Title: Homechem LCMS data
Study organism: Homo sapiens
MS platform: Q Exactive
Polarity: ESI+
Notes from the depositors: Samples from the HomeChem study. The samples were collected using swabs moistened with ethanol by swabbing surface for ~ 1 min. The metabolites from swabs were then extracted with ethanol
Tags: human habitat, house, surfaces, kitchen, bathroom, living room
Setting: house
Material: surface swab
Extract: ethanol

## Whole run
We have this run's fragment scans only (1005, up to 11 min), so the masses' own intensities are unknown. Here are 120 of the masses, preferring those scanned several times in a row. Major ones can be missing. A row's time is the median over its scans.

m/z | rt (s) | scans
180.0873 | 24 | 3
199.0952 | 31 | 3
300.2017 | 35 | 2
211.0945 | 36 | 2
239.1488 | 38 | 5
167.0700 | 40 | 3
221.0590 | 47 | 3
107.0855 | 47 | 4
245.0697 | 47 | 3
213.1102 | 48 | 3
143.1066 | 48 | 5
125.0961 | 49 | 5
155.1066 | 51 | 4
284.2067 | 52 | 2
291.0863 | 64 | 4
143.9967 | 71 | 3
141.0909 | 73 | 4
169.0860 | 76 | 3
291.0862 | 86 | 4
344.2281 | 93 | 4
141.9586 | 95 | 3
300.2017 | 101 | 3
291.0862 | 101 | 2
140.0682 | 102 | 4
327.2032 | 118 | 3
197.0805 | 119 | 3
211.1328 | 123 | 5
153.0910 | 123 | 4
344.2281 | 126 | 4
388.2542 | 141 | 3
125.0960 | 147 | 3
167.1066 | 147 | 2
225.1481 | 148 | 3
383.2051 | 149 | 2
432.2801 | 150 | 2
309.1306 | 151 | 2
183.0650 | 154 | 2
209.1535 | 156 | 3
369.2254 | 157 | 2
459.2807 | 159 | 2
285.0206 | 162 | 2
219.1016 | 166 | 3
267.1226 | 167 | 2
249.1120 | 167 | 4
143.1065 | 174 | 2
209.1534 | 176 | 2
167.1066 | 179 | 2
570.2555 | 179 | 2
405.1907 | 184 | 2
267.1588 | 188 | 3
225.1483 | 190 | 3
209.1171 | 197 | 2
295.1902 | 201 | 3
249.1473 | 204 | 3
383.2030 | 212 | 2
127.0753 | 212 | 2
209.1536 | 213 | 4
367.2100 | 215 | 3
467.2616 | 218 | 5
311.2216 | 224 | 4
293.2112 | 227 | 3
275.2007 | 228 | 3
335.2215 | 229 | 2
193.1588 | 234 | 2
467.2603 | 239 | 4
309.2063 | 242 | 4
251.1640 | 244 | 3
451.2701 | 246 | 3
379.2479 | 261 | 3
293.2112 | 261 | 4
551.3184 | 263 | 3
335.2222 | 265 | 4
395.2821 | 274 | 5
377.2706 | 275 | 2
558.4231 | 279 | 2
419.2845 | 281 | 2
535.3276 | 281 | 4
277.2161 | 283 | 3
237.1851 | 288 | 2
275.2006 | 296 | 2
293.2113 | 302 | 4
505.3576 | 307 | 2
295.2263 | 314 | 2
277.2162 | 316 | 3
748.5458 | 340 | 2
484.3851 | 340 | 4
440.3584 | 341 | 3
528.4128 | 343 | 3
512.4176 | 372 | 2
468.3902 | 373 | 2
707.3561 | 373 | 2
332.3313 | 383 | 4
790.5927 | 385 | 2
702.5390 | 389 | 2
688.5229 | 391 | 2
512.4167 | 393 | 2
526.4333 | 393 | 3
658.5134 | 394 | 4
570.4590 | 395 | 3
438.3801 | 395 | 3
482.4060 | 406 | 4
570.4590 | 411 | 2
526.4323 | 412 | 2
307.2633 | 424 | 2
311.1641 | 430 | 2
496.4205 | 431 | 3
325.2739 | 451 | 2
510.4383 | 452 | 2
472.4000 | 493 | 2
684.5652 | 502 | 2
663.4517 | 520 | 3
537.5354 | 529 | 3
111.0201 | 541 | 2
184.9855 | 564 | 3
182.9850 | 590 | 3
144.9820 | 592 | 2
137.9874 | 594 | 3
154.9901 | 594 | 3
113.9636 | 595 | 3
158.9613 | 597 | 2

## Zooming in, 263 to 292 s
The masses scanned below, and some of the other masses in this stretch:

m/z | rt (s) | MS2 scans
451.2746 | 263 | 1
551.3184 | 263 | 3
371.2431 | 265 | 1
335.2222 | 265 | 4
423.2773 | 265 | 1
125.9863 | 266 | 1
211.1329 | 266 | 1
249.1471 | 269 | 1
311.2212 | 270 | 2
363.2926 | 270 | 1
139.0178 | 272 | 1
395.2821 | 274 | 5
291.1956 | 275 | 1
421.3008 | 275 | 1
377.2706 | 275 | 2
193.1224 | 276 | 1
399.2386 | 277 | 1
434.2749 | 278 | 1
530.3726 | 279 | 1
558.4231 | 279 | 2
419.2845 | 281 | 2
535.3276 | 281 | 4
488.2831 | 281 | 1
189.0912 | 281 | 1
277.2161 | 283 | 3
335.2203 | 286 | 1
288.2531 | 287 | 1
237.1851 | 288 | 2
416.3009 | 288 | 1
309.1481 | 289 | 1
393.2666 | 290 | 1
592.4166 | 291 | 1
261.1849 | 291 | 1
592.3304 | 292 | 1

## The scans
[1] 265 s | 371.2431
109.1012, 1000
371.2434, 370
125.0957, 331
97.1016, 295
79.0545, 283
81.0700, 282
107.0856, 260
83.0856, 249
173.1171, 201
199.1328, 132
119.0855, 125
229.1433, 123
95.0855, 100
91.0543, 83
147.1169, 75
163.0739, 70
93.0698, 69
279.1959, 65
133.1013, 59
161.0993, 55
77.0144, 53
Tentative composition C20H35O6+. This ion alone may not settle the call. Confidence 0.89.
Fragment ions: 79.0545 = C6H7+; 81.0700 = C6H9+; 83.0856 = C6H11+; 91.0543 = C7H7+; 93.0698 = C7H9+; 95.0855 = C7H11+; 97.1016 = C7H13+; 107.0856 = C8H11+; 109.1012 = C8H13+; 119.0855 = C9H11+; 125.0957 = C8H13O+; 133.1013 = C10H13+; 147.1169 = C11H15+; 173.1171 = C9H17O3+ loss of C11H18O3; 199.1328 = C11H19O3+ loss of C9H16O3; 229.1433 = C12H21O4+ loss of C8H14O2; 279.1959 = C17H27O3+ loss of C3H8O3; 371.2434 = precursor

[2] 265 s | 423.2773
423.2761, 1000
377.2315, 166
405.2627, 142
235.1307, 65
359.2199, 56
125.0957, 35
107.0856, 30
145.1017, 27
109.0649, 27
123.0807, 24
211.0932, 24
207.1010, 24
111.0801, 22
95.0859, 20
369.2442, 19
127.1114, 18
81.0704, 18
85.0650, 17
Fragments with one fitting formula: 145.1017 C11H13+, 127.1114 C8H15O+, 125.0957 C8H13O+, 123.0807 C8H11O+, 111.0801 C7H11O+, 109.0649 C7H9O+, 107.0856 C8H11+, 95.0859 C7H11+, 85.0650 C5H9O+, 81.0704 C6H9+. Formula: undetermined. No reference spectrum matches.

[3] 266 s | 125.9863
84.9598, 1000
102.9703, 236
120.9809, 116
Probably not a sample metabolite as such: calcium adduct ion, CaC3H4NO2+. Confidence 0.65.

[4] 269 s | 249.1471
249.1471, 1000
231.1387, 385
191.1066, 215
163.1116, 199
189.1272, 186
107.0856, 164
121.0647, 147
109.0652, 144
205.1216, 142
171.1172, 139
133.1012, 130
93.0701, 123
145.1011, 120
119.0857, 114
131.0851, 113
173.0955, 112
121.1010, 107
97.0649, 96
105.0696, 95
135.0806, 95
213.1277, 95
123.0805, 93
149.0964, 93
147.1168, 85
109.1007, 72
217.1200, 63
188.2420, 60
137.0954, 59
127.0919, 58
Tentative composition C13H22NaO3+. This ion alone may not settle the call. Confidence 0.80.
Fragment ions: 93.0701 = C7H9+ loss of C6H13NaO3; 97.0649 = C6H9O+ loss of C7H13NaO2; 105.0696 = C8H9+; 107.0856 = C8H11+ loss of C5H11NaO3; 109.0652 = C7H9O+ loss of C6H13NaO2; 109.1007 = C8H13+ loss of C5H9NaO3; 119.0857 = C9H11+; 121.0647 = C8H9O+; 121.1010 = C9H13+ loss of C4H9NaO3; 123.0805 = C8H11O+ loss of C5H11NaO2; 131.0851 = C10H11+; 133.1012 = C10H13+; 135.0806 = C9H11O+; 137.0954 = C9H13O+ loss of C4H9NaO2; 145.1011 = C11H13+; 147.1168 = C11H15+; 149.0964 = C10H13O+; 163.1116 = C11H15O+; 171.1172 = C13H15+; 189.1272 = C13H17O+; 217.1200 = C12H18NaO2+ loss of CH4O; 249.1471 = precursor

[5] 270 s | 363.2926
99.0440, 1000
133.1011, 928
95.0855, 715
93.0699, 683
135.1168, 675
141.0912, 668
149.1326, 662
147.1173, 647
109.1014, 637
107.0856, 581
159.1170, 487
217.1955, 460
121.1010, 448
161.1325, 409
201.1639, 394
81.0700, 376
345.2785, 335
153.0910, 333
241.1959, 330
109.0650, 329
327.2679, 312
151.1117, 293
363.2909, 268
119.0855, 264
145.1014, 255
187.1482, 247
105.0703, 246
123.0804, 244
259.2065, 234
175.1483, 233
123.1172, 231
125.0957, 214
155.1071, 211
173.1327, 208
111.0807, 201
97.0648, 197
Formula candidates: C20H43O3S+, score 0.50. If right, neutral C20H42O3S, [M+H]+. If C20H43O3S+: assigned ions: 175.1483 C13H19+, 161.1325 C12H17+, 155.1071 C9H15O2+, 151.1117 C10H15O+, 149.1326 C11H17+, 147.1173 C11H15+, 141.0912 C8H13O2+, 135.1168 C10H15+, 133.1011 C10H13+, 125.0957 C8H13O+, 123.1172 C9H15+, 123.0804 C8H11O+, 121.1010 C9H13+, 119.0855 C9H11+, 111.0807 C7H11O+, 109.1014 C8H13+, 109.0650 C7H9O+, 107.0856 C8H11+, 105.0703 C8H9+, 99.0440 C5H7O2+, 97.0648 C6H9O+, 95.0855 C7H11+, 93.0699 C7H9+, 81.0700 C6H9+. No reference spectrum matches.

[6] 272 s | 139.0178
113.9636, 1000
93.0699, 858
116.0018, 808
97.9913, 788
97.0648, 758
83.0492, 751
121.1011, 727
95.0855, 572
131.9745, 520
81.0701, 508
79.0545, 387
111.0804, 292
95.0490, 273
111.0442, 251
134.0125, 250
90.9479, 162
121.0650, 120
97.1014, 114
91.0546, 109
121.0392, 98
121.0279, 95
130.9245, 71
Likely inorganic or metal-containing ion. This scan alone may not settle the call. Confidence 0.78.

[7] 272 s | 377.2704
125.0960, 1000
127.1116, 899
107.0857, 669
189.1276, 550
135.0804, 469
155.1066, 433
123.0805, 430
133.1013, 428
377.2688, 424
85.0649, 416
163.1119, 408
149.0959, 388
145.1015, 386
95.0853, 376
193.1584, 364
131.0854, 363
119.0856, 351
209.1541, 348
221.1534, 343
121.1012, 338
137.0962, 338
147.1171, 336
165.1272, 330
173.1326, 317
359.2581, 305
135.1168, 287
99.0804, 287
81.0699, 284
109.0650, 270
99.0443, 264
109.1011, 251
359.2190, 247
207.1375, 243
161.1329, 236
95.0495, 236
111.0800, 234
Fragments with one fitting formula: 173.1326 C13H17+, 165.1272 C11H17O+, 163.1119 C11H15O+, 161.1329 C12H17+, 155.1066 C9H15O2+, 149.0959 C10H13O+, 147.1171 C11H15+, 145.1015 C11H13+, 137.0962 C9H13O+, 135.1168 C10H15+, 135.0804 C9H11O+, 133.1013 C10H13+, 131.0854 C10H11+, 127.1116 C8H15O+, 125.0960 C8H13O+, 123.0805 C8H11O+, 121.1012 C9H13+, 119.0856 C9H11+, 111.0800 C7H11O+, 109.1011 C8H13+, 109.0650 C7H9O+, 107.0857 C8H11+, 99.0804 C6H11O+, 99.0443 C5H7O2+, 95.0853 C7H11+, 95.0495 C6H7O+, 85.0649 C5H9O+, 81.0699 C6H9+. Formula: undetermined. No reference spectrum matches.

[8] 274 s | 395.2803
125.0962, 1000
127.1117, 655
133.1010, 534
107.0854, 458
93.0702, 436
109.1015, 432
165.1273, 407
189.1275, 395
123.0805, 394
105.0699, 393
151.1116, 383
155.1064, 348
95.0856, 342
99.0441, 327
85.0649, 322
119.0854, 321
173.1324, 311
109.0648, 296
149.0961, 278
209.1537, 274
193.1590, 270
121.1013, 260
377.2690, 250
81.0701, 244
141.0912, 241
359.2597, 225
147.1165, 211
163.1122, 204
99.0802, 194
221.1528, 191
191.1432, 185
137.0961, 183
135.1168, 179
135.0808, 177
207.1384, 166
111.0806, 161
Neutral losses: H2O to 377.2690, 2 H2O to 359.2597. Formula candidates: C23H39O5+, score 0.75; C24H35N4O+, score 0.25. If C23H39O5+: peaks explained: 377.2690 C23H37O4+, 221.1528 C14H21O2+, 209.1537 C13H21O2+, 207.1384 C13H19O2+, 193.1590 C13H21O+, 191.1432 C13H19O+, 189.1275 C13H17O+, 173.1324 C13H17+, 165.1273 C11H17O+, 163.1122 C11H15O+, 155.1064 C9H15O2+, 151.1116 C10H15O+, 149.0961 C10H13O+, 147.1165 C11H15+, 141.0912 C8H13O2+, 137.0961 C9H13O+, 135.1168 C10H15+, 135.0808 C9H11O+, 133.1010 C10H13+, 127.1117 C8H15O+, 125.0962 C8H13O+, 123.0805 C8H11O+, 121.1013 C9H13+, 119.0854 C9H11+, 111.0806 C7H11O+, 109.1015 C8H13+, 109.0648 C7H9O+, 107.0854 C8H11+, 105.0699 C8H9+, 99.0802 C6H11O+, 99.0441 C5H7O2+, 95.0856 C7H11+, 93.0702 C7H9+, 85.0649 C5H9O+, 81.0701 C6H9+. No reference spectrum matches. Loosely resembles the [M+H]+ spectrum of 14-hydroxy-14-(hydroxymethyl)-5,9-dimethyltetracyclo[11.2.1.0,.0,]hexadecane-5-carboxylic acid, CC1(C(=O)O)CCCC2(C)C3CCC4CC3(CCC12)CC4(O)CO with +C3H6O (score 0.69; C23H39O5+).

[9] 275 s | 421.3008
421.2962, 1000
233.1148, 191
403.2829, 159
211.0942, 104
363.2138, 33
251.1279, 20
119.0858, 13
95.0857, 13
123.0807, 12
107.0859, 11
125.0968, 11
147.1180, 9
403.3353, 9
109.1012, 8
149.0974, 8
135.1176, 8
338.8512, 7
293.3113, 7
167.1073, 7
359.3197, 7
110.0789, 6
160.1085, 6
Fragments with one fitting formula: 123.0807 C8H11O+, 119.0858 C9H11+, 107.0859 C8H11+, 95.0857 C7H11+. Formula: undetermined. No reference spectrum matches.

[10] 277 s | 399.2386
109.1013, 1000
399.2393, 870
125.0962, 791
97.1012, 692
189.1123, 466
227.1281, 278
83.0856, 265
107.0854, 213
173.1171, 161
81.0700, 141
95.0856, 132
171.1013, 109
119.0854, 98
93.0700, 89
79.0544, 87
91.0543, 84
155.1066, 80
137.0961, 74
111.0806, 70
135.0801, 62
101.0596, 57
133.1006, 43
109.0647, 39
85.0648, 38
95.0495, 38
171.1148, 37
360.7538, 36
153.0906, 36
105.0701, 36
C21H35O7+; most likely C21H34O7 as [M+H]+. No structure assigned. Confidence 0.74.
Fragment ions: 79.0544 = C6H7+; 81.0700 = C6H9+; 83.0856 = C6H11+; 91.0543 = C7H7+; 93.0700 = C7H9+; 95.0856 = C7H11+; 97.1012 = C7H13+; 101.0596 = C5H9O2+; 107.0854 = C8H11+; 109.1013 = C8H13+; 111.0806 = C7H11O+; 119.0854 = C9H11+; 125.0962 = C8H13O+; 133.1006 = C10H13+; 135.0801 = C9H11O+; 137.0961 = C9H13O+; 155.1066 = C9H15O2+; 171.1013 = C9H15O3+; 173.1171 = C9H17O3+; 189.1123 = C9H17O4+; 227.1281 = C12H19O4+ loss of C9H16O3; 399.2393 = precursor

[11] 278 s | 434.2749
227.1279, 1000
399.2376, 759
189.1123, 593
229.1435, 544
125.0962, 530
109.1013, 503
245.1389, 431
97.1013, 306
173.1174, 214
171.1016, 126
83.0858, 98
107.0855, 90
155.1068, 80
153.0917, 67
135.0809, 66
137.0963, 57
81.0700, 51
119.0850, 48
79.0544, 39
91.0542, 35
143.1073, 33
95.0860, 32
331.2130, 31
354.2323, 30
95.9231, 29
C21H40NO8+; most likely C21H36O8 as [M+NH4]+. No structure assigned. Confidence 0.98.
Fragment ions: 81.0700 = C6H9+; 83.0858 = C6H11+; 97.1013 = C7H13+; 107.0855 = C8H11+; 109.1013 = C8H13+; 119.0850 = C9H11+; 125.0962 = C8H13O+; 135.0809 = C9H11O+; 137.0963 = C9H13O+; 153.0917 = C9H13O2+; 155.1068 = C9H15O2+; 171.1016 = C9H15O3+; 173.1174 = C9H17O3+; 189.1123 = C9H17O4+; 227.1279 = C12H19O4+; 229.1435 = C12H21O4+; 245.1389 = C12H21O5+ loss of C9H19NO3; 399.2376 = C21H35O7+ loss of H2O + NH3

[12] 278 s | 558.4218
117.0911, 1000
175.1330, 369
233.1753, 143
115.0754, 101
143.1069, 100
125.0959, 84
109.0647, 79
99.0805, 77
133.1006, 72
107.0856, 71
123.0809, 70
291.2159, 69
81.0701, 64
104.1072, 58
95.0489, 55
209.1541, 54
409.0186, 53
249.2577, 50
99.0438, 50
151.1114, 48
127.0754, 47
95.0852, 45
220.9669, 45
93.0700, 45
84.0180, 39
Likely PPG (9), CC(O)COC(C)COC(C)COC(C)COC(C)COC(C)COC(C)COC(C)COC(C)CO (C27H56O10, [M+NH4]+). Confidence 0.80.
Fragment ions: 81.0701 = C6H9+; 93.0700 = C7H9+; 95.0489 = C6H7O+; 95.0852 = C7H11+; 99.0438 = C5H7O2+; 99.0805 = C6H11O+; 107.0856 = C8H11+; 109.0647 = C7H9O+; 115.0754 = C6H11O2+; 117.0911 = C6H13O2+; 123.0809 = C8H11O+; 125.0959 = C8H13O+; 127.0754 = C7H11O2+; 133.1006 = C10H13+; 143.1069 = C8H15O2+; 151.1114 = C10H15O+; 175.1330 = C9H19O3+; 209.1541 = C13H21O2+; 233.1753 = C12H25O4+; 249.2577 = C18H33+; 291.2159 = C15H31O5+
Ranked candidates for C27H56O10 [M+NH4]+: PPG (9), CC(O)COC(C)COC(C)COC(C)COC(C)COC(C)COC(C)COC(C)COC(C)CO 0.80; none of these 0.20

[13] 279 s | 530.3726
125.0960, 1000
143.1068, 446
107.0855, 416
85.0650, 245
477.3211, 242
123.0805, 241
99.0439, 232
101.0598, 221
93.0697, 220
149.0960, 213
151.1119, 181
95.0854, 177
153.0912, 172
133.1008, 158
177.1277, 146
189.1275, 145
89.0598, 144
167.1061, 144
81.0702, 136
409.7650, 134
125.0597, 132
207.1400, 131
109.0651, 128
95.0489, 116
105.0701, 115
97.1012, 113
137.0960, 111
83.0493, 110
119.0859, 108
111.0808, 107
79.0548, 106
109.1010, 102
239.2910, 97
Fragments with one fitting formula: 153.0912 C9H13O2+, 151.1119 C10H15O+, 149.0960 C10H13O+, 143.1068 C8H15O2+, 137.0960 C9H13O+, 133.1008 C10H13+, 125.0960 C8H13O+, 125.0597 C7H9O2+, 123.0805 C8H11O+, 119.0859 C9H11+, 111.0808 C7H11O+, 109.1010 C8H13+, 109.0651 C7H9O+, 107.0855 C8H11+, 105.0701 C8H9+, 101.0598 C5H9O2+, 99.0439 C5H7O2+, 97.1012 C7H13+, 95.0854 C7H11+, 95.0489 C6H7O+, 93.0697 C7H9+, 89.0598 C4H9O2+, 85.0650 C5H9O+, 83.0493 C5H7O+, 81.0702 C6H9+. Formula: undetermined. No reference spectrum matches.

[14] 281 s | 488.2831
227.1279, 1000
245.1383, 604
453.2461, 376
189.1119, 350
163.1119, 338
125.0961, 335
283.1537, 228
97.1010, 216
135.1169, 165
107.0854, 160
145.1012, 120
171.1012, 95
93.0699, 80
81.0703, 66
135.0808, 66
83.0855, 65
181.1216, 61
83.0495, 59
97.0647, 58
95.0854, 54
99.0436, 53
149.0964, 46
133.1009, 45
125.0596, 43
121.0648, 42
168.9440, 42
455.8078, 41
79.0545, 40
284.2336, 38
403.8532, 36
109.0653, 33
Neutral losses: H2O + NH3 to 453.2461. Fragments with one fitting formula: 171.1012 C9H15O3+, 163.1119 C11H15O+, 145.1012 C11H13+, 135.1169 C10H15+, 135.0808 C9H11O+, 125.0961 C8H13O+, 107.0854 C8H11+, 99.0436 C5H7O2+, 97.1010 C7H13+, 97.0647 C6H9O+, 95.0854 C7H11+, 93.0699 C7H9+, 83.0855 C6H11+, 83.0495 C5H7O+, 81.0703 C6H9+. Formula: undetermined. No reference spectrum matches.

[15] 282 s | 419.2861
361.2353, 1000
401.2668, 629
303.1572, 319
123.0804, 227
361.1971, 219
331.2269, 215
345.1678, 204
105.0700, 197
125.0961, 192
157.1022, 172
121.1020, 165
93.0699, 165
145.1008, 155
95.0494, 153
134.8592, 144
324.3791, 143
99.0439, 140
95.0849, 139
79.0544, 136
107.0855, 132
Fragments with one fitting formula: 145.1008 C11H13+, 125.0961 C8H13O+, 123.0804 C8H11O+, 107.0855 C8H11+, 105.0700 C8H9+, 99.0439 C5H7O2+, 95.0494 C6H7O+, 93.0699 C7H9+, 79.0544 C6H7+. Formula: undetermined. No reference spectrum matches.

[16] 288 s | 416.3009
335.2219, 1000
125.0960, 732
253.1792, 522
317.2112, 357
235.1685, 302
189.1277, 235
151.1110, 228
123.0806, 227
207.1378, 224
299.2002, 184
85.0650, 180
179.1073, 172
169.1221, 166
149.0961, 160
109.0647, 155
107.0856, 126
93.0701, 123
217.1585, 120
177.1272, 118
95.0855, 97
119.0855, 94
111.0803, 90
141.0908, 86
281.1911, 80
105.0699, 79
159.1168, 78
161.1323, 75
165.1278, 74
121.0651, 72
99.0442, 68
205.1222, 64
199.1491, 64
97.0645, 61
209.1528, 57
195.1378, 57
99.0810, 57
Formula candidates: C22H42NO6+, score 0.58. If C22H42NO6+: fragments: 335.2219 C20H31O4+, 317.2112 C20H29O3+, 299.2002 C20H27O2+, 253.1792 C15H25O3+, 217.1585 C15H21O+, 209.1528 C13H21O2+, 207.1378 C13H19O2+, 205.1222 C13H17O2+, 199.1491 C15H19+, 195.1378 C12H19O2+, 189.1277 C13H17O+, 179.1073 C11H15O2+, 177.1272 C12H17O+, 169.1221 C10H17O2+, 165.1278 C11H17O+, 161.1323 C12H17+, 159.1168 C12H15+, 151.1110 C10H15O+, 149.0961 C10H13O+, 141.0908 C8H13O2+, 125.0960 C8H13O+, 123.0806 C8H11O+, 121.0651 C8H9O+, 119.0855 C9H11+, 111.0803 C7H11O+, 109.0647 C7H9O+, 107.0856 C8H11+, 105.0699 C8H9+, 99.0810 C6H11O+, 99.0442 C5H7O2+, 97.0645 C6H9O+, 95.0855 C7H11+, 93.0701 C7H9+, 85.0650 C5H9O+. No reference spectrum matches.

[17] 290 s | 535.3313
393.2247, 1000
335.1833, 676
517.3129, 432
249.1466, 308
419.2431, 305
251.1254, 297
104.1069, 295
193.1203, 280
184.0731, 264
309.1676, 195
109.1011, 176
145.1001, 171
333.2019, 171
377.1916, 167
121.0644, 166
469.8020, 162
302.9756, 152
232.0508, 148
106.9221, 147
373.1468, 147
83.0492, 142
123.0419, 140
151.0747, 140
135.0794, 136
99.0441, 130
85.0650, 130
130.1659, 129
Fragments with one fitting formula: 121.0644 C8H9O+, 109.1011 C8H13+, 104.1069 C5H14NO+, 99.0441 C5H7O2+, 85.0650 C5H9O+, 83.0492 C5H7O+. Formula: undetermined. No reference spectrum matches.

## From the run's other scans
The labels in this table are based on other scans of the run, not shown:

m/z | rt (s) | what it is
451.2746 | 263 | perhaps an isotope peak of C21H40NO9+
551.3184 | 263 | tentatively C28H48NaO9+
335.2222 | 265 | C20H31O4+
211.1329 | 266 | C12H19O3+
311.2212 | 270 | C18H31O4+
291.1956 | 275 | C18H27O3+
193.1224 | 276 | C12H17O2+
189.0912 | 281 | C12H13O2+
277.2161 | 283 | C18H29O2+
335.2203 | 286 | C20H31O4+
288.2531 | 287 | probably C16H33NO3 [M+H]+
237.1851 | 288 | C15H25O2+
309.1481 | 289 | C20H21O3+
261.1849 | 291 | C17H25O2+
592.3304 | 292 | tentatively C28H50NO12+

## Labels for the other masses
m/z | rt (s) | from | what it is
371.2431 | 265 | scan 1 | tentatively C20H35O6+
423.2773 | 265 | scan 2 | unassigned
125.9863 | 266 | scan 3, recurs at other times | probably a calcium adduct ion (perhaps background, or a peak's tail)
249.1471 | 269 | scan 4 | tentatively C13H22NaO3+
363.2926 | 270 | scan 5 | unassigned
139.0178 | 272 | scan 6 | probably an inorganic or metal-containing ion
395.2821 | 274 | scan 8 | unassigned
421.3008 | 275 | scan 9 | unassigned
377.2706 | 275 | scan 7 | unassigned
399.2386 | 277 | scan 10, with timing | probably [M+H-H2O]+ of the molecule that gives 434.2749 (C21H36O8)
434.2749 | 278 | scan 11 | probably C21H36O8 [M+NH4]+
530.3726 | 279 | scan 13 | unassigned
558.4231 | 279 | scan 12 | likely PPG (9), C27H56O10 [M+NH4]+, usually a lab contaminant
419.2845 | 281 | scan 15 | unassigned
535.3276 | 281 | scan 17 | unassigned
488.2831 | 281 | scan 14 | unassigned
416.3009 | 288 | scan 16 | unassigned
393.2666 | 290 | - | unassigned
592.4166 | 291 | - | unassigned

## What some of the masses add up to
- At 278 s, 2 masses probably come from one molecule, C21H36O8: 434.2749 [M+NH4]+ and 399.2386 [M+H-H2O]+.